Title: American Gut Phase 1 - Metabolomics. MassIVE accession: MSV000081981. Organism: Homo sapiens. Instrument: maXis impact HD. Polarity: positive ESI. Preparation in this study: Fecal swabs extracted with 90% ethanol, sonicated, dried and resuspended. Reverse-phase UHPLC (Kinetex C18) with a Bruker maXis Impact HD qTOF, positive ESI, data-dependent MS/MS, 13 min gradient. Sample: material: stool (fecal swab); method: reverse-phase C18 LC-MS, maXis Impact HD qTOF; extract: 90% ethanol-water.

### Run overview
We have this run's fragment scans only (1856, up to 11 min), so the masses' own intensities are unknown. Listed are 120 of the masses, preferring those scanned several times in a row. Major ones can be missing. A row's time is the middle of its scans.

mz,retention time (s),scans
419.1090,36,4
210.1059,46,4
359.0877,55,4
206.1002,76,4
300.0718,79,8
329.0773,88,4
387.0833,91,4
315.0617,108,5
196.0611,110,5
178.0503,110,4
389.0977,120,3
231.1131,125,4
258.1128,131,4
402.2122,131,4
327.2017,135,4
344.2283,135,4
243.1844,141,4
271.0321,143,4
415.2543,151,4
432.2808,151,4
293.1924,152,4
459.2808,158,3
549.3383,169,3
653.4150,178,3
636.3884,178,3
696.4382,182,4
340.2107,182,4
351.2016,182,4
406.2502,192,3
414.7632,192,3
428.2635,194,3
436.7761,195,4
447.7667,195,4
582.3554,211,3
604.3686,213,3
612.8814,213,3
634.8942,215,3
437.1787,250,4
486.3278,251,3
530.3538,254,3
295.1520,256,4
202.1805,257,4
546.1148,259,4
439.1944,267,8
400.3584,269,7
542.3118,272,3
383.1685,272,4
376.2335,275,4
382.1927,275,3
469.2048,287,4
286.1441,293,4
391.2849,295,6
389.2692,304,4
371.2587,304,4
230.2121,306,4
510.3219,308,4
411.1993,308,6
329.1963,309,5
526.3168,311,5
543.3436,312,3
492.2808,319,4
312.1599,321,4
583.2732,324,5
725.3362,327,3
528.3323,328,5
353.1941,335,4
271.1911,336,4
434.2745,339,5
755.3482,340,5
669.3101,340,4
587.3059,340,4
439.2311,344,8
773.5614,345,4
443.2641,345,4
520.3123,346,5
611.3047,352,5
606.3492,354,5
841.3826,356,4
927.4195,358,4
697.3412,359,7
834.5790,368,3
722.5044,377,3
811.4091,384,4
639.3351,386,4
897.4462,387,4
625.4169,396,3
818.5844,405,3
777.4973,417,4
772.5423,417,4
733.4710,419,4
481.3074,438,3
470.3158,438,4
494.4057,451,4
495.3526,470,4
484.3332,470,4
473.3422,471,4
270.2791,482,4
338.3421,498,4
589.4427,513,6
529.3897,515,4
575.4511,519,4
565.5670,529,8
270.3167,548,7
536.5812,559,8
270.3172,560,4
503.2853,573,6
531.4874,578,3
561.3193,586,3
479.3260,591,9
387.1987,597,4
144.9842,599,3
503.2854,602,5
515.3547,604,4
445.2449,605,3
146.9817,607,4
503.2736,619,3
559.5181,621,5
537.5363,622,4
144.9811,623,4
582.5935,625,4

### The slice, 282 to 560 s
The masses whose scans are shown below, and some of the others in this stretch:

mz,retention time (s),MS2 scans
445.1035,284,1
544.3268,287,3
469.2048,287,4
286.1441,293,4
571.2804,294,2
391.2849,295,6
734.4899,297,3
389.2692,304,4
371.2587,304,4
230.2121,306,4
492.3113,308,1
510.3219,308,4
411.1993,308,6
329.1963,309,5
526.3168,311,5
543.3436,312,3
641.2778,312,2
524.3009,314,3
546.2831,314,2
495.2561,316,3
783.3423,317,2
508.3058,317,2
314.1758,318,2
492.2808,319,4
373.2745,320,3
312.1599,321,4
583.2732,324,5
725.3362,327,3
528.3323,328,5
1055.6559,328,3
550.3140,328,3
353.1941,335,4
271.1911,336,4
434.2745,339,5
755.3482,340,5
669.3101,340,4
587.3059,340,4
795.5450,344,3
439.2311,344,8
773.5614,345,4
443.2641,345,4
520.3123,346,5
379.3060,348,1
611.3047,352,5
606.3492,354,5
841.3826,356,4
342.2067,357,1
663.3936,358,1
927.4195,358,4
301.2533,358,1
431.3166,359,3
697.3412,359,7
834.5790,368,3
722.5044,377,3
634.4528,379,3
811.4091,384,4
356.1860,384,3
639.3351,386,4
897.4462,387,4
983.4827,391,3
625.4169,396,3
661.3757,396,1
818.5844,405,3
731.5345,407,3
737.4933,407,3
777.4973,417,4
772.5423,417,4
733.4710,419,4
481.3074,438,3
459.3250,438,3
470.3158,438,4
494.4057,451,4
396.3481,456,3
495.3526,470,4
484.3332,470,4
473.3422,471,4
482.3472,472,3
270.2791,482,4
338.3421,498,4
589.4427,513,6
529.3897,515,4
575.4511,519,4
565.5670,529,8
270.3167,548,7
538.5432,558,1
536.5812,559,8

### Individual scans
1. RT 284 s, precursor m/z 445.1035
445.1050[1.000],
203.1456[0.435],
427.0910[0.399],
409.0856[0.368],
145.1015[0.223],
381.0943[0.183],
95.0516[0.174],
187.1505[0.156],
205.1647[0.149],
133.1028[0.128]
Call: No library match. Formula: undetermined. Small ions: 145.1015 C11H13+.

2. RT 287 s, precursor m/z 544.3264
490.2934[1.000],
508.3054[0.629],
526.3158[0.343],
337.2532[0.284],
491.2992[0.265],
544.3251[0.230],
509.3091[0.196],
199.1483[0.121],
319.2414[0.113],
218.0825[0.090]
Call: Likely formula C31H45NO7 ([M+H]+, ion C31H46NO7+). Estimated probability 0.97. Class: Steroids and steroid derivatives.
Possible structures for C31H45NO7 [M+H]+ (probability):
  CC(CCC(=O)Nc1ccc(O)c(C(=O)O)c1)C1CCC2C3C(O)CC4CC(O)CCC4(C)C3CC(O)C12C (in silico) 0.18
  other 0.82
Peak assignments:
  199.1483 = C15H19+
  218.0825 = C12H12NO3+
  319.2414 = C24H31+
  337.2532 = C24H33O+
  490.2934 = C28H42O7+•
  508.3054 = C31H42NO5+ (2 H2O lost)
  526.3158 = C31H44NO6+ (H2O lost)
  544.3251 = C31H46NO7+ precursor

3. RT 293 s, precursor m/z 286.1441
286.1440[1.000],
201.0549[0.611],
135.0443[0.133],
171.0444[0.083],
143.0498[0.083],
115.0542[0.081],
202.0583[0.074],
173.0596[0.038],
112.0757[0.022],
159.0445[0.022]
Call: Piperine, C17H19NO3, [M+H]+, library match (level 2). SMILES O=C(C=CC=Cc1ccc2c(c1)OCO2)N1CCCCC1 No standard was run, so an isomer is possible. Compound class: Alkaloids and derivatives.
Peak assignments:
  112.0757 = C6H10NO+ from *C(=O)N1CCCCC1
  115.0542 = C9H7+
  135.0443 = C8H7O2+
  143.0498 = C10H7O+
  159.0445 = C10H7O2+
  171.0444 = C11H7O2+
  173.0596 = C11H9O2+ from *C=CC=Cc1ccc2c(c1)OCO2
  201.0549 = C12H9O3+ from *C(=O)C=CC=Cc1ccc2c(c1)OCO2
  286.1440 = C17H20NO3+ precursor

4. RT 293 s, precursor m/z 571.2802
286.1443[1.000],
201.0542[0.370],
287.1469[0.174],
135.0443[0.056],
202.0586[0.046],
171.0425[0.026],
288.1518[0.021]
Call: Appears at about the same time as scan 3, and the two masses fit one molecule, C17H19NO3, as [M+H]+ there and [2M+H]+ here. The ion is then C34H39N2O6+.
Peak assignments:
  135.0443 = C8H7O2+
  201.0542 = C12H9O3+
  286.1443 = C17H20NO3+

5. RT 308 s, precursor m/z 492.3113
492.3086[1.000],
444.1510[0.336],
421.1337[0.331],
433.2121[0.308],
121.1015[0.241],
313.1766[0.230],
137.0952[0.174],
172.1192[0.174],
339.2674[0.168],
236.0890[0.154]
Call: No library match. Formula: undetermined. Small ions: 172.1192 C6H14N5O+, 121.1015 C9H13+.

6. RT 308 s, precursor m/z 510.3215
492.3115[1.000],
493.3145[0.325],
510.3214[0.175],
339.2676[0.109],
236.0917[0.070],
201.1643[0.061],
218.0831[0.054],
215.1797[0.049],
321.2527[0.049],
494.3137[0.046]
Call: Best ion formula, uncertain: C31H44NO5+. Estimated probability 0.89. Class: Steroids and steroid derivatives.
Peak assignments:
  201.1643 = C15H21+
  215.1797 = C16H23+
  236.0917 = C12H14NO4+
  339.2676 = C24H35O+
  492.3115 = C31H42NO4+ (H2O lost)
  510.3214 = C31H44NO5+ precursor

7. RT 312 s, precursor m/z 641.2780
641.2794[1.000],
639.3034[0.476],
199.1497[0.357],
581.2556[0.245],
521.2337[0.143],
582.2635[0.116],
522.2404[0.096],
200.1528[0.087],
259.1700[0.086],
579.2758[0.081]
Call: Best ion formula, uncertain: C29H46NaO14+. A better scan would help confirm this.

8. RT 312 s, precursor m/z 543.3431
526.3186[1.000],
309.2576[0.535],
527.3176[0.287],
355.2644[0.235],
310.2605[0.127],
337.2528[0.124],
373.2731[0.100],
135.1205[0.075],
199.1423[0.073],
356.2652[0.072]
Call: Likely formula C31H43NO6 ([M+NH4]+, ion C31H47N2O6+). Estimated probability 0.94. Class: Steroids and steroid derivatives.
Possible structures for C31H43NO6 [M+NH4]+ (probability):
  Cc1ccc(OC(=O)CCC(C)C2CCC3C4CCC5CC(O)CCC5(C)C4CC(=O)C23C)c([N+](=O)[O-])c1 (in silico) 0.13
  other 0.87
Peak assignments:
  309.2576 = C23H33+
  337.2528 = C24H33O+
  355.2644 = C24H35O2+
  373.2731 = C24H37O3+
  526.3186 = C31H44NO6+ (NH3 lost)

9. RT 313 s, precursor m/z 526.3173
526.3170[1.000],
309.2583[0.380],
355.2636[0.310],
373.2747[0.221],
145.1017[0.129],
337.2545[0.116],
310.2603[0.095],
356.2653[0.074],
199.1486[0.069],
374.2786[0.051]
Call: Elutes with scan 8, and together they fit one molecule, C31H43NO6, as [M+NH4]+ there and [M+H]+ here. That would make the ion C31H44NO6+.
Peak assignments:
  145.1017 = C11H13+
  199.1486 = C15H19+
  309.2583 = C23H33+
  337.2545 = C24H33O+
  355.2636 = C24H35O2+
  373.2747 = C24H37O3+
  526.3170 = C31H44NO6+ precursor

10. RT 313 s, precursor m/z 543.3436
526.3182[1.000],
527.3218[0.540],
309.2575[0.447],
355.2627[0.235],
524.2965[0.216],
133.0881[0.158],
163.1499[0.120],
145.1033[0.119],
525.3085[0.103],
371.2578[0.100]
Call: Best ion formula, uncertain: C31H47N2O6+. Estimated probability 0.66.
Peak assignments:
  309.2575 = C23H33+
  355.2627 = C24H35O2+
  371.2578 = C24H35O3+
  525.3085 = C31H43NO6+•
  526.3182 = C31H44NO6+ (NH3 lost)

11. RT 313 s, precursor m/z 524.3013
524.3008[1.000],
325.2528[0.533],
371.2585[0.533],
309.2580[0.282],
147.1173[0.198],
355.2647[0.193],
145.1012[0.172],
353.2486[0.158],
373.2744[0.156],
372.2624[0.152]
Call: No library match. Formula: undetermined. Small ions: 147.1173 C11H15+, 145.1012 C11H13+.

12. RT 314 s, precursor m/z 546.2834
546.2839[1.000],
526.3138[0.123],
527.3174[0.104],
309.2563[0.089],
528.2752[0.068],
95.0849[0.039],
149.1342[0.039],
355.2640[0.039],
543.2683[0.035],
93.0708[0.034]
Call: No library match. Formula: undetermined. Mass differences fit H2O to 528.2752. Small ions: 95.0849 C7H11+, 93.0708 C7H9+.

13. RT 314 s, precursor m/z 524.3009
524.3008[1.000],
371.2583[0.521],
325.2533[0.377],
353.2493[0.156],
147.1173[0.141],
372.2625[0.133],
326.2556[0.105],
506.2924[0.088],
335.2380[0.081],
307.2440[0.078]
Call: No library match. Formula: undetermined. Mass differences fit H2O to 506.2924. Small ions: 147.1173 C11H15+.

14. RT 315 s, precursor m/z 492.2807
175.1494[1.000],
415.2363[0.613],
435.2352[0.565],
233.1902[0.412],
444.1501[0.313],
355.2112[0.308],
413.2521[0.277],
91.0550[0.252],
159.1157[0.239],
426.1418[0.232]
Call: Composition C23H42NO10+; not identified further. A better scan would help confirm this.

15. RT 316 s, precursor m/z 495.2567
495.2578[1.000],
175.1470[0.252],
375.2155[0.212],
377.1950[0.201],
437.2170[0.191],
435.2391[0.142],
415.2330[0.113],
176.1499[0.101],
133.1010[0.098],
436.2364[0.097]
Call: Best ion formula, uncertain: C24H40NaO9+.

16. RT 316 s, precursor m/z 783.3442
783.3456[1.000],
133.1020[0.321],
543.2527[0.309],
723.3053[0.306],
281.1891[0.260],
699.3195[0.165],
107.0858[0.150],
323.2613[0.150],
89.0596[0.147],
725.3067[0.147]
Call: Best ion formula, uncertain: C36H56NaO17+. A better scan would help confirm this.

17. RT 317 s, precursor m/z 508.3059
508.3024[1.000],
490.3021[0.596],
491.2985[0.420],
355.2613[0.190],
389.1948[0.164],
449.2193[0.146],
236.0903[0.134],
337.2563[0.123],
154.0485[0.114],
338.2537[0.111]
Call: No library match. Formula: undetermined.

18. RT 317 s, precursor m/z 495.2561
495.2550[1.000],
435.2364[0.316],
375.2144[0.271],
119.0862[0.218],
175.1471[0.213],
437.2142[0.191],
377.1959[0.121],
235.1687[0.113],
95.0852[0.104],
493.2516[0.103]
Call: Best ion formula, uncertain: C24H40NaO9+. A better scan would help confirm this. Estimated probability 0.78.
Peak assignments:
  95.0852 = C7H11+
  119.0862 = C9H11+
  235.1687 = C15H23O2+
  375.2144 = C20H32NaO5+
  435.2364 = C22H36NaO7+ (C2H4O2 lost)
  437.2142 = C21H34NaO8+ (C3H6O lost)

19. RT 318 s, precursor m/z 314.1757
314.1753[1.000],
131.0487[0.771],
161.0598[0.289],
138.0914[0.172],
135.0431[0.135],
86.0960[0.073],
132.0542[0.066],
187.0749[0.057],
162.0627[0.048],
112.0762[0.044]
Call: Composition C19H24NO3+; not identified further. Estimated probability 1.00. Class: Benzodioxoles.
Peak assignments:
  86.0960 = C5H12N+
  112.0762 = C6H10NO+
  131.0487 = C9H7O+
  138.0914 = C8H12NO+
  161.0598 = C10H9O2+
  187.0749 = C12H11O2+
  314.1753 = C19H24NO3+ precursor

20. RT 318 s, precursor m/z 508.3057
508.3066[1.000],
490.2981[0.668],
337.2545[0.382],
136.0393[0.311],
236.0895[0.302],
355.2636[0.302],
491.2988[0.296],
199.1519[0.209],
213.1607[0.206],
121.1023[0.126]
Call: Best ion formula, uncertain: C31H42NO5+. Another ion of the same compound would help confirm this.

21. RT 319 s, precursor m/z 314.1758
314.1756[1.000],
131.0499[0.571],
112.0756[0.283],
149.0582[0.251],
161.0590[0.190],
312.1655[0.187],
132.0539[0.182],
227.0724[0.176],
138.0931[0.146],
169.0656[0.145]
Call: Best ion formula, uncertain: C19H24NO3+.

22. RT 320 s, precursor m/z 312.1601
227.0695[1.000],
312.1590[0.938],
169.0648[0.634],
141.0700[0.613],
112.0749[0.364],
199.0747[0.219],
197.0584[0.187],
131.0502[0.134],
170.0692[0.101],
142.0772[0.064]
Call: Likely Piperettine, O=C(C=CC=CC=Cc1ccc2c(c1)OCO2)N1CCCCC1 (C19H21NO3, [M+H]+). Estimated probability 0.71. Class: Benzodioxoles.
Possible structures for C19H21NO3 [M+H]+ (probability):
  Piperettine, O=C(C=CC=CC=Cc1ccc2c(c1)OCO2)N1CCCCC1 0.71
  other 0.29
Peak assignments:
  112.0749 = C6H10NO+ from *C(=O)N1CCCCC1
  131.0502 = C9H7O+
  141.0700 = C11H9+
  169.0648 = C12H9O+
  227.0695 = C14H11O3+ from *C(=O)C=CC=CC=Cc1ccc2c(c1)OCO2
  312.1590 = C19H22NO3+ precursor

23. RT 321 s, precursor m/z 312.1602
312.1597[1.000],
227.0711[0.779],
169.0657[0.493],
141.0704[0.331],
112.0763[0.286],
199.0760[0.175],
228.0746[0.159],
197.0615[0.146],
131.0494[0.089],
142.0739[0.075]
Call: Likely Piperettine, O=C(C=CC=CC=Cc1ccc2c(c1)OCO2)N1CCCCC1 (C19H21NO3, [M+H]+). Estimated probability 0.71. Class: Benzodioxoles.
Possible structures for C19H21NO3 [M+H]+ (probability):
  Piperettine, O=C(C=CC=CC=Cc1ccc2c(c1)OCO2)N1CCCCC1 0.71
  other 0.29
Peak assignments:
  112.0763 = C6H10NO+ from *C(=O)N1CCCCC1
  131.0494 = C9H7O+
  141.0704 = C11H9+
  169.0657 = C12H9O+
  199.0760 = C13H11O2+ from *C=CC=CC=Cc1ccc2c(c1)OCO2
  227.0711 = C14H11O3+ from *C(=O)C=CC=CC=Cc1ccc2c(c1)OCO2
  312.1597 = C19H22NO3+ precursor

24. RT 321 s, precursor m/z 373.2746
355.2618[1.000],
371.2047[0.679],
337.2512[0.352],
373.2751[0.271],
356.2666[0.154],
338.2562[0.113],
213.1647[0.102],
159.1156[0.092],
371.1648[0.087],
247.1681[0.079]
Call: Composition C24H37O3+; not identified further. A better scan would help confirm this.

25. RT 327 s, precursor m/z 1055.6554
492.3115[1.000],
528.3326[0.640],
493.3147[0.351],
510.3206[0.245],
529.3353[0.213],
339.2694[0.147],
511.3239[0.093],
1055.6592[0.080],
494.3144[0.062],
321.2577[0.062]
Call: Composition C62H91N2O12+; not identified further. Estimated probability 0.92.
Peak assignments:
  321.2577 = C24H33+
  339.2694 = C24H35O+
  492.3115 = C31H42NO4+
  510.3206 = C31H44NO5+
  1055.6592 = C62H91N2O12+ precursor

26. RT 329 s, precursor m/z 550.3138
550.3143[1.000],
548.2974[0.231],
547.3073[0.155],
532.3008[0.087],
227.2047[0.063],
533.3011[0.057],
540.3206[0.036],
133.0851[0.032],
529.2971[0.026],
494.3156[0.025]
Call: Composition C31H45NNaO6+; not identified further. Another ion of the same compound would help confirm this.

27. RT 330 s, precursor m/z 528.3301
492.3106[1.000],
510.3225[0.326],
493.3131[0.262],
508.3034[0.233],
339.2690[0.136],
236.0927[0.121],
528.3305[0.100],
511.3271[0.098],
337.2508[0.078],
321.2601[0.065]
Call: Likely formula C31H45NO6 ([M+H]+, ion C31H46NO6+). Estimated probability 0.99. Class: Steroids and steroid derivatives.
Possible structures for C31H45NO6 [M+H]+ (probability):
  CC(CCC(=O)Nc1ccc(O)c(C(=O)O)c1)C1CCC2C3CCC4CC(O)CCC4(C)C3CC(O)C12C (in silico) 0.12
  CC(CCC(=O)Nc1ccc(O)c(C(=O)O)c1)C1CCC2C3C(O)CC4CC(O)CCC4(C)C3CCC12C 0.07
  other 0.81
Peak assignments:
  236.0927 = C12H14NO4+
  339.2690 = C24H35O+
  492.3106 = C31H42NO4+ (2 H2O lost)
  510.3225 = C31H44NO5+ (H2O lost)
  528.3305 = C31H46NO6+ precursor

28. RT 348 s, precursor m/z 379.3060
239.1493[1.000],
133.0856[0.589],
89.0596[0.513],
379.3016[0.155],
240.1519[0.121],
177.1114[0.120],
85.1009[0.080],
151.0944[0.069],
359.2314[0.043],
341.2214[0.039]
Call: Likely formula C20H42O6 ([M+H]+, ion C20H43O6+). Estimated probability 0.96. Class: Organooxygen compounds.
Possible structures for C20H42O6 [M+H]+ (probability):
  2-[2-[2-[2-(2-decoxyethoxy)ethoxy]ethoxy]ethoxy]ethanol, CCCCCCCCCCOCCOCCOCCOCCOCCO 0.43
  CCCCCCCCC(C)OCCOCCOCCOCCOCCO 0.17
  CCCCCCC(C)CCOCCOCCOCCOCCOCCO 0.04
  other 0.36
Peak assignments:
  85.1009 = C6H13+
  89.0596 = C4H9O2+
  239.1493 = C10H23O6+
  379.3016 = C20H43O6+ precursor

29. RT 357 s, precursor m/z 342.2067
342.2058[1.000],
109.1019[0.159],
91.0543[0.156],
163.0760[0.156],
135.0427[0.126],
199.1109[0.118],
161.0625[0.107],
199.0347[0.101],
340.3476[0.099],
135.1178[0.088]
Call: Composition C21H28NO3+; not identified further.

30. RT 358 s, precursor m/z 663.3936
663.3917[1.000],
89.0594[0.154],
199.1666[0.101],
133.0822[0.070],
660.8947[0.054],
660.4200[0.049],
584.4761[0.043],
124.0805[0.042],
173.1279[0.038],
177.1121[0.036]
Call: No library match. Formula: undetermined. Small ions: 89.0594 C4H9O2+. Commonly read as 89.0594 (polyethylene glycol unit), though other structures fit.

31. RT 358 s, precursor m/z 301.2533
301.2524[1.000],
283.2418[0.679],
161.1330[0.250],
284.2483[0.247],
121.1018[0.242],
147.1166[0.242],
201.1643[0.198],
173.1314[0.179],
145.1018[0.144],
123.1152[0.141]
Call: Composition C21H33O+; not identified further.

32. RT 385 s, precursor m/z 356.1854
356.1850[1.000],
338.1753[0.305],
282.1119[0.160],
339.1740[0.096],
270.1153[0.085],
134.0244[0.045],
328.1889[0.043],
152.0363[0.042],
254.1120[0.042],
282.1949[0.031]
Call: Composition C21H26NO4+; not identified further. Estimated probability 0.95.
Peak assignments:
  134.0244 = C7H4NO2+
  282.1119 = C17H16NO3+ (C4H10O lost)
  338.1753 = C21H24NO3+ (H2O lost)
  356.1850 = C21H26NO4+ precursor

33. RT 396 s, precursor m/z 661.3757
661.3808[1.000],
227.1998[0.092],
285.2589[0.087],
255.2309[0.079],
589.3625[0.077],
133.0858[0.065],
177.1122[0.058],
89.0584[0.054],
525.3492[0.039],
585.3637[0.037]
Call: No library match. Formula: undetermined.

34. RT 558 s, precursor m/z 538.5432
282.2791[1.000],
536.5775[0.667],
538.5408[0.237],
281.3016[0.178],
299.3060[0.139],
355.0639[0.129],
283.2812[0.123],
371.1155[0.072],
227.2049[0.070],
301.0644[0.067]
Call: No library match. Formula: undetermined.

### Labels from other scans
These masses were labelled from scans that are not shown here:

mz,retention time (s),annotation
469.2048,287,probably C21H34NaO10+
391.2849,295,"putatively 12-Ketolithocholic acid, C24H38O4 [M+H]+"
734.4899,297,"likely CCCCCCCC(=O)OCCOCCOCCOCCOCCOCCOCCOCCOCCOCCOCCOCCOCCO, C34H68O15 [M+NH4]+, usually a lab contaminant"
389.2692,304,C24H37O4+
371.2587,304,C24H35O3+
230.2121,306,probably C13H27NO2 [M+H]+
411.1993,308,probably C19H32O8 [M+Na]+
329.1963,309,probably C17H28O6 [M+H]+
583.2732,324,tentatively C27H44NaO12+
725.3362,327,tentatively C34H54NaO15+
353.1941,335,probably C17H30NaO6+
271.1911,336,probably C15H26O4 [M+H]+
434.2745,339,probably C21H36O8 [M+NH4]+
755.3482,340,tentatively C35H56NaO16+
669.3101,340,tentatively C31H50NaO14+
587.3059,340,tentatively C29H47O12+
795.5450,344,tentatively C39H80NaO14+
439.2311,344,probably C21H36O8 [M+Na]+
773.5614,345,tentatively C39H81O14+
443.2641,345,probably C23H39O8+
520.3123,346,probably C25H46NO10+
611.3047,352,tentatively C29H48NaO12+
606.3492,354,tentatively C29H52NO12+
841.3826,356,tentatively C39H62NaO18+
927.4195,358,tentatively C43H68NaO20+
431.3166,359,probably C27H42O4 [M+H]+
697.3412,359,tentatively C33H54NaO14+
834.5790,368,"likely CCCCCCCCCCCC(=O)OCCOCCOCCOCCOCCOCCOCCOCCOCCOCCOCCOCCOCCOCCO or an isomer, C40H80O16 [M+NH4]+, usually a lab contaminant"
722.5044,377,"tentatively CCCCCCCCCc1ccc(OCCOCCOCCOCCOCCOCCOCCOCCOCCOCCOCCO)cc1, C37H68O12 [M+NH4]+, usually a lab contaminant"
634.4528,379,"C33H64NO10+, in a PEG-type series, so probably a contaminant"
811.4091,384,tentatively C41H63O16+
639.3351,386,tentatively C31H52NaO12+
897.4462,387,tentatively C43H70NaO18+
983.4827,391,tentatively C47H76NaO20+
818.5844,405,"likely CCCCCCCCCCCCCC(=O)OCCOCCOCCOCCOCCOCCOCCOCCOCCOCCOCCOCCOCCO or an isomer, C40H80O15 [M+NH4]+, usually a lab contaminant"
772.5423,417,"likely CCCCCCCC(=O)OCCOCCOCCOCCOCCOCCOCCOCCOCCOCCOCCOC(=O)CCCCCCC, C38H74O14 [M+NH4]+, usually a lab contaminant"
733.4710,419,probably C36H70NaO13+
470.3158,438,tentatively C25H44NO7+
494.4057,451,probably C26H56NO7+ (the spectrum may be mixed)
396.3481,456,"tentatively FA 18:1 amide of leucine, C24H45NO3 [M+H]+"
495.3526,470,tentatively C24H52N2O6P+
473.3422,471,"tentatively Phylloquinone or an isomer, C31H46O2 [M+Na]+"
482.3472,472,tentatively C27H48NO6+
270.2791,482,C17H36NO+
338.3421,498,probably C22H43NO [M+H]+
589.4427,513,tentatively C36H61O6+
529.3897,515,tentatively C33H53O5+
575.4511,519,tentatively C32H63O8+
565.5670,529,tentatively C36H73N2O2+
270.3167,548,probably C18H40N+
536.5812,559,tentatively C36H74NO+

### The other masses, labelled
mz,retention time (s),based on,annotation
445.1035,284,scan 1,no label
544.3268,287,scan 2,probably C31H45NO7 [M+H]+
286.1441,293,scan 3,"putatively Piperine, C17H19NO3 [M+H]+"
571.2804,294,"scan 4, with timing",probably [2M+H]+ of the molecule that gives 286.1441 (putatively Piperine)
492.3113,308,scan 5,no label
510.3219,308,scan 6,tentatively C31H44NO5+
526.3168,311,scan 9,probably C31H43NO6 [M+H]+
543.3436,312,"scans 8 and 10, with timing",probably [M+NH4]+ of the molecule that gives 526.3168 (C31H43NO6)
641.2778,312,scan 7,tentatively C29H46NaO14+
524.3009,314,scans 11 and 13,no label
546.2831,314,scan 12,no label
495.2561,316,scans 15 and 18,tentatively C24H40NaO9+
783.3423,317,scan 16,tentatively C36H56NaO17+
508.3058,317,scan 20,tentatively C31H42NO5+
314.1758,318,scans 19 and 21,C19H24NO3+
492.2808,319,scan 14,probably C23H42NO10+
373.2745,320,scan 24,probably C24H37O3+
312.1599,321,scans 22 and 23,"likely Piperettine, C19H21NO3 [M+H]+"
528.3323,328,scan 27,probably C31H45NO6 [M+H]+
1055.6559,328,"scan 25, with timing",probably [2M+H]+ of the molecule that gives 528.3323 (C31H45NO6)
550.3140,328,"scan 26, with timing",probably [M+Na]+ of the molecule that gives 528.3323 (C31H45NO6)
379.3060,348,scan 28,probably C20H42O6 [M+H]+
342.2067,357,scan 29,probably C21H28NO3+
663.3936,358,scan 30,no label
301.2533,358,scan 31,probably C21H33O+
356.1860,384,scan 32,C21H26NO4+
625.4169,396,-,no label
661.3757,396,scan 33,no label
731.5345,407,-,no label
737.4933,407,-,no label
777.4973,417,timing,"probably [M+Na]+ of the molecule that gives 772.5423 (C38H74O14), usually a lab contaminant"
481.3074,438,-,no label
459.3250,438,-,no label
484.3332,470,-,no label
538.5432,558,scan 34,no label

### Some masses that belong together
- At 293 s, 2 masses probably come from one molecule, putatively Piperine (C17H19NO3): 286.1441 [M+H]+ and 571.2804 [2M+H]+.
- At 311 s, 2 masses probably come from one molecule, C31H43NO6: 526.3168 [M+H]+ and 543.3436 [M+NH4]+.
- At 328 s, 3 masses probably come from one molecule, C31H45NO6: 528.3323 [M+H]+, 550.3140 [M+Na]+ and 1055.6559 [2M+H]+.
- At 417 s, 2 masses probably come from one molecule, likely CCCCCCCC(=O)OCCOCCOCCOCCOCCOCCOCCOCCOCCOCCOCCOC(=O)CCCCCCC (C38H74O14), usually a lab contaminant: 772.5423 [M+NH4]+ and 777.4973 [M+Na]+.